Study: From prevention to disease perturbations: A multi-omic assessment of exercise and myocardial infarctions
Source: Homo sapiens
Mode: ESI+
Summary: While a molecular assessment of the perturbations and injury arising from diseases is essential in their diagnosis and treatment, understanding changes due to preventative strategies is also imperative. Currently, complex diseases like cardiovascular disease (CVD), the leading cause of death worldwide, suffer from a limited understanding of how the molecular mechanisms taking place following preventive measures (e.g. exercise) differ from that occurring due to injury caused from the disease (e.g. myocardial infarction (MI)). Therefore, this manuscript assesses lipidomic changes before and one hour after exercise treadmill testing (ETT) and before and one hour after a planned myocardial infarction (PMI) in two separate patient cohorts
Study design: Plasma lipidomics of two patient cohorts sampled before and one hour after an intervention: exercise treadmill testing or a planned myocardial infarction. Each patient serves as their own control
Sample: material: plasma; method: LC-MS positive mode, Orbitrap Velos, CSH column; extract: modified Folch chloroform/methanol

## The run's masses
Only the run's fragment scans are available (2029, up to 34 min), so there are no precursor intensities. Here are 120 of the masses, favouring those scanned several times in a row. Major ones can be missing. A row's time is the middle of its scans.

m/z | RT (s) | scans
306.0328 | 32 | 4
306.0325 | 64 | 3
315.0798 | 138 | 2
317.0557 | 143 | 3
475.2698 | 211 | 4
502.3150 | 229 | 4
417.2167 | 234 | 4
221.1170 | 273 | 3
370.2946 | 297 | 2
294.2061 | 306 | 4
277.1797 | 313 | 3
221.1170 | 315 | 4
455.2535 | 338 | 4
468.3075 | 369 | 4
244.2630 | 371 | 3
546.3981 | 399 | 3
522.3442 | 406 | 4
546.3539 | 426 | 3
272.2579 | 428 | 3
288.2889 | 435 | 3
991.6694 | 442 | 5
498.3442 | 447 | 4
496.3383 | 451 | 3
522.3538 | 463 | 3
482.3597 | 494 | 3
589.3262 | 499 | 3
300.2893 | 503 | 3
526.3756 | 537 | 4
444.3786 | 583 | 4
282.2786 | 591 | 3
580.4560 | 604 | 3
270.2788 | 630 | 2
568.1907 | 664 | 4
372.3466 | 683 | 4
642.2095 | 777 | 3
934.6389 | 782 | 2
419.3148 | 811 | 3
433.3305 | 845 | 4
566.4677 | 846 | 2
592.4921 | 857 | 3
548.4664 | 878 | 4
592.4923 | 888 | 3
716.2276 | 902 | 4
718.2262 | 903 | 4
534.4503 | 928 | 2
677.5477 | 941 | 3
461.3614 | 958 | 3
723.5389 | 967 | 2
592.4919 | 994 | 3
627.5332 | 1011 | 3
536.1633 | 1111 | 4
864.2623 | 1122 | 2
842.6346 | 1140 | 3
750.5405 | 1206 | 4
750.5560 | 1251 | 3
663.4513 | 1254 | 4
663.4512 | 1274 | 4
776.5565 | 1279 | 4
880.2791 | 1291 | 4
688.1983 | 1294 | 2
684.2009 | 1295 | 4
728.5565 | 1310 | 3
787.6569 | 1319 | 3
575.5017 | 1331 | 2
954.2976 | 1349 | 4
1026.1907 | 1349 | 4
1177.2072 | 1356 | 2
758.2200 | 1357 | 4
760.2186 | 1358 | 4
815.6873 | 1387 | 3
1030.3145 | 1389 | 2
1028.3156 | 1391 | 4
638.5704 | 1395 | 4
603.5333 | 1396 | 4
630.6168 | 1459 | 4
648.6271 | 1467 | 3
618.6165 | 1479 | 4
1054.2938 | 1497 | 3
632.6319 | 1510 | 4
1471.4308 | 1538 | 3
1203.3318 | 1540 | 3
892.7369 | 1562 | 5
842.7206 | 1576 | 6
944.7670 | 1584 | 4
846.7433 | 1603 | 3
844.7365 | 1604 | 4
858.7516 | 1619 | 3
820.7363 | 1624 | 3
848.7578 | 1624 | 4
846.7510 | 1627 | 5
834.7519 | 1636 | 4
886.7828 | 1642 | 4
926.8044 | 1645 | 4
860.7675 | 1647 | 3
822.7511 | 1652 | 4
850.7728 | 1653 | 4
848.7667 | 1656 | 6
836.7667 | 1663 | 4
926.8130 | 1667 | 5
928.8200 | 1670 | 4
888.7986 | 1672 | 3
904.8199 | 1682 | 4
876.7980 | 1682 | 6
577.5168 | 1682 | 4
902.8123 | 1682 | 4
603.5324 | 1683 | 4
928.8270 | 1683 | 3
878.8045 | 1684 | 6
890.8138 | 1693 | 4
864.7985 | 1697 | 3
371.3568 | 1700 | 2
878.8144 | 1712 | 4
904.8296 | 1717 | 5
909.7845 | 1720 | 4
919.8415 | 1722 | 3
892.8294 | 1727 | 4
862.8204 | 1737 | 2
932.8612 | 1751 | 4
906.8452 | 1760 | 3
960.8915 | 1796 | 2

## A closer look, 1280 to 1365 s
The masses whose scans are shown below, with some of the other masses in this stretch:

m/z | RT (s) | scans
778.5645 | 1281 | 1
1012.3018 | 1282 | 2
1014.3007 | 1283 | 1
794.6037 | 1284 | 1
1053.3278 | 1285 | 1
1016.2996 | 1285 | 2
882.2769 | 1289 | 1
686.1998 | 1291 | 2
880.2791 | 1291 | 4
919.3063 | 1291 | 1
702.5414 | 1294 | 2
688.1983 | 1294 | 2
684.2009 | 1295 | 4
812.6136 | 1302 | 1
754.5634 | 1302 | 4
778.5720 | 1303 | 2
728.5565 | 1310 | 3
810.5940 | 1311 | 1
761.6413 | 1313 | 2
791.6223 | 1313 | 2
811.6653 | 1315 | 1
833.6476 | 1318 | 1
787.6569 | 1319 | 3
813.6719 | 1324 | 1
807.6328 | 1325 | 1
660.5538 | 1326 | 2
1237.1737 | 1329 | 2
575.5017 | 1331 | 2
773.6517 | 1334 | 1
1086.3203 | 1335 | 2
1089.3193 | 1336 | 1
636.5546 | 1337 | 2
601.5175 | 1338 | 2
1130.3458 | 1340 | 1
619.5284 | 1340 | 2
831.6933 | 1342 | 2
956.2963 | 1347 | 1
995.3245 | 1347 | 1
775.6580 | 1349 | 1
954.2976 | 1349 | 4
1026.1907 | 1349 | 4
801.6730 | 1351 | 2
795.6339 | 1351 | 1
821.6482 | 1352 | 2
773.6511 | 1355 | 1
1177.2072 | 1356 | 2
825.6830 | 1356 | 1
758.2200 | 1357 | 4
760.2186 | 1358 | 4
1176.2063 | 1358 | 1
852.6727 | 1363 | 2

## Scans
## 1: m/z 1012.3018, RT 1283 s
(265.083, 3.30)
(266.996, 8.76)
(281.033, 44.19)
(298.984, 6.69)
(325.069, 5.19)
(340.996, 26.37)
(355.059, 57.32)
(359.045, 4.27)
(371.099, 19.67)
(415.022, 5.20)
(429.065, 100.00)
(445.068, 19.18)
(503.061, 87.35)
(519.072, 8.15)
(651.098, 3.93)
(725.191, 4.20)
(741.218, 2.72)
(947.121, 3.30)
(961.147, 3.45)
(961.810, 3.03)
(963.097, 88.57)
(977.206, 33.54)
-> Reads as siloxane background ion. A better scan would help confirm this.

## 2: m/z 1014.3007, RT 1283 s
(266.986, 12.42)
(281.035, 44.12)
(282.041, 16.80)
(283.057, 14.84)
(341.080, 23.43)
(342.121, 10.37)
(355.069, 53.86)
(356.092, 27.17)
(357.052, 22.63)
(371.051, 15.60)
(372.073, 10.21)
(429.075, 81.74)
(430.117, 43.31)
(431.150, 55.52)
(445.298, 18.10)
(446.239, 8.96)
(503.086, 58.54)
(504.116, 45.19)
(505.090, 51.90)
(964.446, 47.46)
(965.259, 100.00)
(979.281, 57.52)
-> Reads as siloxane background ion. A better scan would help confirm this.

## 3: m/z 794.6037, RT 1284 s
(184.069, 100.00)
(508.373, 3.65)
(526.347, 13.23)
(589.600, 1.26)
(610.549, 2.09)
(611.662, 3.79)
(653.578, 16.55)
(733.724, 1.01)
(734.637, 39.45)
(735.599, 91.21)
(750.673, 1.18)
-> Ion formula C46H85NO7P+; adduct and structure open.

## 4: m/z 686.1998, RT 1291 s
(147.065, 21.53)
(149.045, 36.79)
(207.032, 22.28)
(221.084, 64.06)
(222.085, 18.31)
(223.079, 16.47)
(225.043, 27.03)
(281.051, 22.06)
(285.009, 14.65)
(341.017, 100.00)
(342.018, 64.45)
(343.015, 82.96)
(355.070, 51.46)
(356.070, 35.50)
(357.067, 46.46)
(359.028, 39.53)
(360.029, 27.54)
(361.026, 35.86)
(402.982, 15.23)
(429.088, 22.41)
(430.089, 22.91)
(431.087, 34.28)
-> Small ions: 149.045 C5H9O5+, 147.065 C6H11O4+.

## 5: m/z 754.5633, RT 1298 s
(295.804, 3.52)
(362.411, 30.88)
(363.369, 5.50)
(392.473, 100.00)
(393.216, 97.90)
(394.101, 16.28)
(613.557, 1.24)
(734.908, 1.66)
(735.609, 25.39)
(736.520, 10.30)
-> Tentative composition C43H79NO7P+. What was isolated is the M+2 isotope of that ion.

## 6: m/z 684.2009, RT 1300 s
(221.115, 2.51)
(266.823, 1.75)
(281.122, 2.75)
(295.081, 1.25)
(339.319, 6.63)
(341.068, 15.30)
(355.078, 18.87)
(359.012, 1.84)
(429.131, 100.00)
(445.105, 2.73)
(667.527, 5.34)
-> Reads as siloxane background ion. A better scan would help confirm this.

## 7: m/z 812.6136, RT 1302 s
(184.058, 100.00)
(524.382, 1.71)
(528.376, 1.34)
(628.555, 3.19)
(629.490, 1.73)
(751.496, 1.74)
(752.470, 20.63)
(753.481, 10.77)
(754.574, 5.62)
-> Tentative composition C46H87NO8P+.

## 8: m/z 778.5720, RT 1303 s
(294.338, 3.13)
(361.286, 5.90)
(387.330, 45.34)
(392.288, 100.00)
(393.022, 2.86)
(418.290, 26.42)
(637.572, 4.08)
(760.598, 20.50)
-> Tentative composition C45H81NO7P+. A better scan would help confirm this.

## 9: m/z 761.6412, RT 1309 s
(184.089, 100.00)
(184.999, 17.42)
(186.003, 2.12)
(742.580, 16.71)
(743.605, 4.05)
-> Tentatively the lipid SM 38:1;O2 (C43H87N2O6P, [M+H]+). What was isolated is the M+2 isotope of that ion.

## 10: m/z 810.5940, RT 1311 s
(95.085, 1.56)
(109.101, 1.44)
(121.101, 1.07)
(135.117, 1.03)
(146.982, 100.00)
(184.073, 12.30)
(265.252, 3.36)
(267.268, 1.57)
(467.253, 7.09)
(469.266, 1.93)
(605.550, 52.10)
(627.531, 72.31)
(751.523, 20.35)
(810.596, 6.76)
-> Ion formula C44H86NNaO8P+; adduct and structure open. A better scan would help confirm this.
Peak assignments: 810.596: C44H86NNaO8P+ precursor; 751.523: C41H77NaO8P+ (C3H9N lost); 627.531: C39H72NaO4+; 605.550: C39H73O4+; 467.253: C23H41NaO6P+; 146.982: C2H5NaO4P+

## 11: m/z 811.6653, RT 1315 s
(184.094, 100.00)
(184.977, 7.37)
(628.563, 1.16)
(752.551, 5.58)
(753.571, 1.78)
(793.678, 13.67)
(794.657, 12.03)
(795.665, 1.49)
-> Tentative composition C47H92N2O6P+. A better scan would help confirm this.

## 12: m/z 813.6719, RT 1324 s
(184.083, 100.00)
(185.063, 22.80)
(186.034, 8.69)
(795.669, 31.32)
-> Tentative composition C47H92N2O6P+. What was isolated is the M+2 isotope of that ion.

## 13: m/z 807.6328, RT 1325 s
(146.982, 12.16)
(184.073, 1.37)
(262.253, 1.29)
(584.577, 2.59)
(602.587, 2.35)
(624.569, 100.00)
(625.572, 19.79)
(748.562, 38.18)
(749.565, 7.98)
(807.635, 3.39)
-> Tentatively the lipid SM 40:2;O2 (C45H89N2O6P, [M+Na]+).
Peak assignments: 807.635: C45H89N2NaO6P+ precursor; 748.562: C42H80NNaO6P+ (C3H9N lost); 146.982: C2H5NaO4P+

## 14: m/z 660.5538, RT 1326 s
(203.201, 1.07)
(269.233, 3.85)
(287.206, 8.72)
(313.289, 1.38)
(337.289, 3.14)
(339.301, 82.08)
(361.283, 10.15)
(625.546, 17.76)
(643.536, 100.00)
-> Tentative composition C41H74NO5+. A better scan would help confirm this.

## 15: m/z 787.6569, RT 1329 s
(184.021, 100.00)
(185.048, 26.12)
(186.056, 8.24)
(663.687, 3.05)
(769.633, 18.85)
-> Tentative composition C45H90N2O6P+. What was isolated is the M+2 isotope of that ion.

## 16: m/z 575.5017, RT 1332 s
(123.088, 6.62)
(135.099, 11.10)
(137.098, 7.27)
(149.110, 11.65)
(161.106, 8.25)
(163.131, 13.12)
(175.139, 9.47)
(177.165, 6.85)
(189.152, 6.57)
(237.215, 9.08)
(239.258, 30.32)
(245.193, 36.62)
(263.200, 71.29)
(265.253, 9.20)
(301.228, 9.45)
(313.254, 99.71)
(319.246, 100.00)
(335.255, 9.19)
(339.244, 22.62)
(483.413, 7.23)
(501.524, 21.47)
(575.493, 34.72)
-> Tentative composition C37H67O4+. A better scan would help confirm this. Some main peaks are unassigned, so the spectrum may be mixed.

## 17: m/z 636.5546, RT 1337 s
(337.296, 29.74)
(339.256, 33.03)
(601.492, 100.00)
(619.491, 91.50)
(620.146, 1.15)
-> Tentative composition C39H74NO5+. Some main peaks are unassigned, so the spectrum may be mixed.

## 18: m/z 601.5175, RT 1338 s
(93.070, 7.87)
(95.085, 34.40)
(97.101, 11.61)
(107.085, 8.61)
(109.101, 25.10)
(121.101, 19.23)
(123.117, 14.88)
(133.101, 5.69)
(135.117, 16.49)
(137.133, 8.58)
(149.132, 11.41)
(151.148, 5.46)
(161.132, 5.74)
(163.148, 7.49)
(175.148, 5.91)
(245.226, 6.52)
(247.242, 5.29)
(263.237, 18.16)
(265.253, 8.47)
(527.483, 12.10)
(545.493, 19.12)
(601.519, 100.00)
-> Tentative composition C39H69O4+.
Peak assignments: 601.519: C39H69O4+ precursor; 545.493: C36H65O3+ (C3H4O lost); 527.483: C36H63O2+ (C3H6O2 lost); 265.253: C18H33O+; 263.237: C18H31O+; 247.242: C18H31+; 245.226: C18H29+; 175.148: C13H19+; 163.148: C12H19+; 161.132: C12H17+; 151.148: C11H19+; 149.132: C11H17+; 137.133: C10H17+; 135.117: C10H15+; 133.101: C10H13+; 123.117: C9H15+; 121.101: C9H13+; 109.101: C8H13+; 107.085: C8H11+; 97.101: C7H13+; 95.085: C7H11+; 93.070: C7H9+

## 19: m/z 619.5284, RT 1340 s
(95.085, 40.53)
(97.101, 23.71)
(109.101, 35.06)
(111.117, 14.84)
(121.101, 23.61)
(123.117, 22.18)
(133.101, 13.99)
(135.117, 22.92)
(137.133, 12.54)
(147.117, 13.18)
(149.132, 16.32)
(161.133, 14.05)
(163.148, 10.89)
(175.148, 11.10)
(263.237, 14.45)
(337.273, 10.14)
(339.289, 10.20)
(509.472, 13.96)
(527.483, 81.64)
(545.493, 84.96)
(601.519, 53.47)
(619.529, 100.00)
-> Tentative composition C39H71O5+.
Peak assignments: 619.529: C39H71O5+ precursor; 601.519: C39H69O4+ (H2O lost); 545.493: C36H65O3+ (C3H6O2 lost); 527.483: C36H63O2+ (C3H8O3 lost); 509.472: C36H61O+; 339.289: C21H39O3+; 337.273: C21H37O3+; 263.237: C18H31O+; 175.148: C13H19+; 163.148: C12H19+; 161.133: C12H17+; 149.132: C11H17+; 147.117: C11H15+; 137.133: C10H17+; 135.117: C10H15+; 133.101: C10H13+; 123.117: C9H15+; 121.101: C9H13+; 111.117: C8H15+; 109.101: C8H13+; 97.101: C7H13+; 95.085: C7H11+

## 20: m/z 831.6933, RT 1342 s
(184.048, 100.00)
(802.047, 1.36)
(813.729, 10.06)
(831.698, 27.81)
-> C47H96N2O7P+; most likely C47H95N2O7P as [M+H]+. No structure assigned. A better scan would help confirm this.
Peak assignments: 831.698: C47H96N2O7P+ precursor; 184.048: C7H8N2O4+•

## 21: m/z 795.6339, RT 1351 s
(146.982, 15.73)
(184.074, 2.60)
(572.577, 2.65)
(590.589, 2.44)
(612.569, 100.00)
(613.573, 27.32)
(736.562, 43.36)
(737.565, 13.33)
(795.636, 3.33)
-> C44H89N2NaO6P+; most likely C44H89N2O6P as [M+Na]+. No structure assigned. Likely class: Sphingolipids.
Peak assignments: 795.636: C44H89N2NaO6P+ precursor; 736.562: C41H80NNaO6P+ (C3H9N lost); 146.982: C2H5NaO4P+

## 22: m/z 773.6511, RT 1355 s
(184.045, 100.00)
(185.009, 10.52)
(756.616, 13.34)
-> Appears at about the same time as scan 21, and the two masses fit one molecule, C44H89N2O6P, as [M+Na]+ there and [M+H]+ here. So this ion is probably C44H90N2O6P+.

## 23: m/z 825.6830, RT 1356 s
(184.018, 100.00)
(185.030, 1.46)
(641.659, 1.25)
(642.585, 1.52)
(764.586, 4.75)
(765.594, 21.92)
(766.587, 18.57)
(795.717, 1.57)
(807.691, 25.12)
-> Likely the lipid SM 43:3;O2 (C48H93N2O6P, [M+H]+). A better scan would help confirm this.

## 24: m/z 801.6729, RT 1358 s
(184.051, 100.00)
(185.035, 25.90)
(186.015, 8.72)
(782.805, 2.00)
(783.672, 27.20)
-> Tentatively the lipid SM 41:2;O2 (C46H91N2O6P, [M+H]+). What was isolated is the M+2 isotope of that ion.

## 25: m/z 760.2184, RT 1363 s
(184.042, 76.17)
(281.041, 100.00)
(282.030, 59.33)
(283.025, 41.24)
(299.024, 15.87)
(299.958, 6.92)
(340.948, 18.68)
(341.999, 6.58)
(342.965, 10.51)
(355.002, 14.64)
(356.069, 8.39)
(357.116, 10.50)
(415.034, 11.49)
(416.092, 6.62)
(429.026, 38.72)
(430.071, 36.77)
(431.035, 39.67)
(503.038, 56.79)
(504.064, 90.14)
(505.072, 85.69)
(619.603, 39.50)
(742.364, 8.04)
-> Reads as siloxane background ion. A better scan would help confirm this.

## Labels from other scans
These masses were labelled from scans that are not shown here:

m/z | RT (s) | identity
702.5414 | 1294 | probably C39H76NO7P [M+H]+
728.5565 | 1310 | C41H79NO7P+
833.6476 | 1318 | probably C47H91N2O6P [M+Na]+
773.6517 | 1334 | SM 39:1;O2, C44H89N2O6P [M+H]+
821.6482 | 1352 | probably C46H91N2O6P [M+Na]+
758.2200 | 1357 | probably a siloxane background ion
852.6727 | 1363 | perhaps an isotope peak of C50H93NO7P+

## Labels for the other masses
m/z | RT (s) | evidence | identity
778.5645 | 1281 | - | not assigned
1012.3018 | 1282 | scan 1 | probably a siloxane background ion
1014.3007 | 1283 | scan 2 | probably a siloxane background ion
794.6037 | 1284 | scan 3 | probably C46H85NO7P+
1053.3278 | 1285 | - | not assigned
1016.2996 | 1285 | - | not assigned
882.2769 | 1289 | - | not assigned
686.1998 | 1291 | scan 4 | not assigned
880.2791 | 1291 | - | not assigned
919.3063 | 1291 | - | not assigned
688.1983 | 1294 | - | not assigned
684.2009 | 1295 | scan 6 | probably a siloxane background ion
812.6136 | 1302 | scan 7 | tentatively C46H87NO8P+
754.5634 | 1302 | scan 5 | perhaps an isotope peak of C43H79NO7P+
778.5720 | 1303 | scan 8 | tentatively C45H81NO7P+
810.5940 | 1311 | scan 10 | probably C44H86NNaO8P+
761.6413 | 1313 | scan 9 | perhaps an isotope peak of C43H88N2O6P+
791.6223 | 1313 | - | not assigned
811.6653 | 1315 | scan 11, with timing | probably [M+H]+ of the molecule that gives 833.6476 (C47H91N2O6P)
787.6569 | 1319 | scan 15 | perhaps an isotope peak of C45H90N2O6P+
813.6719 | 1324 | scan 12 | perhaps an isotope peak of C47H92N2O6P+
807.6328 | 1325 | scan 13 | tentatively SM 40:2;O2, C45H89N2O6P [M+Na]+
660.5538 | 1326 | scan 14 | tentatively C41H74NO5+
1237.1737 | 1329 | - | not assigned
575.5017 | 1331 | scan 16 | tentatively C37H67O4+ (the spectrum may be mixed)
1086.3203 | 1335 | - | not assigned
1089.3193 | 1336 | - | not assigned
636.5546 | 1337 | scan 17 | tentatively C39H74NO5+ (the spectrum may be mixed)
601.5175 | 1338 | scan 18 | tentatively C39H69O4+
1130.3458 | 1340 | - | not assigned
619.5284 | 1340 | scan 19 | tentatively C39H71O5+
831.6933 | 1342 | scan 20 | probably C47H95N2O7P [M+H]+
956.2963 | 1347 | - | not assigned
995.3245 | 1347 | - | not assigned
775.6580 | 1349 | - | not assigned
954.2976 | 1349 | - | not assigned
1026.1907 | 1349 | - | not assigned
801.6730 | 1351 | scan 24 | perhaps an isotope peak of C46H92N2O6P+
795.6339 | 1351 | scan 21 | probably C44H89N2O6P [M+Na]+
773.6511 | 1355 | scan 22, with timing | probably [M+H]+ of the molecule that gives 795.6339 (C44H89N2O6P)
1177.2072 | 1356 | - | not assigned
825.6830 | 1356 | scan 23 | likely SM 43:3;O2, C48H93N2O6P [M+H]+
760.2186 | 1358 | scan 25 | probably a siloxane background ion
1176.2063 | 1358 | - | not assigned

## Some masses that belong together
- At 1318 s, 2 masses probably come from one molecule, C47H91N2O6P: 833.6476 [M+Na]+ and 811.6653 [M+H]+.
- At 1351 s, 2 masses probably come from one molecule, C44H89N2O6P: 795.6339 [M+Na]+ and 773.6511 [M+H]+.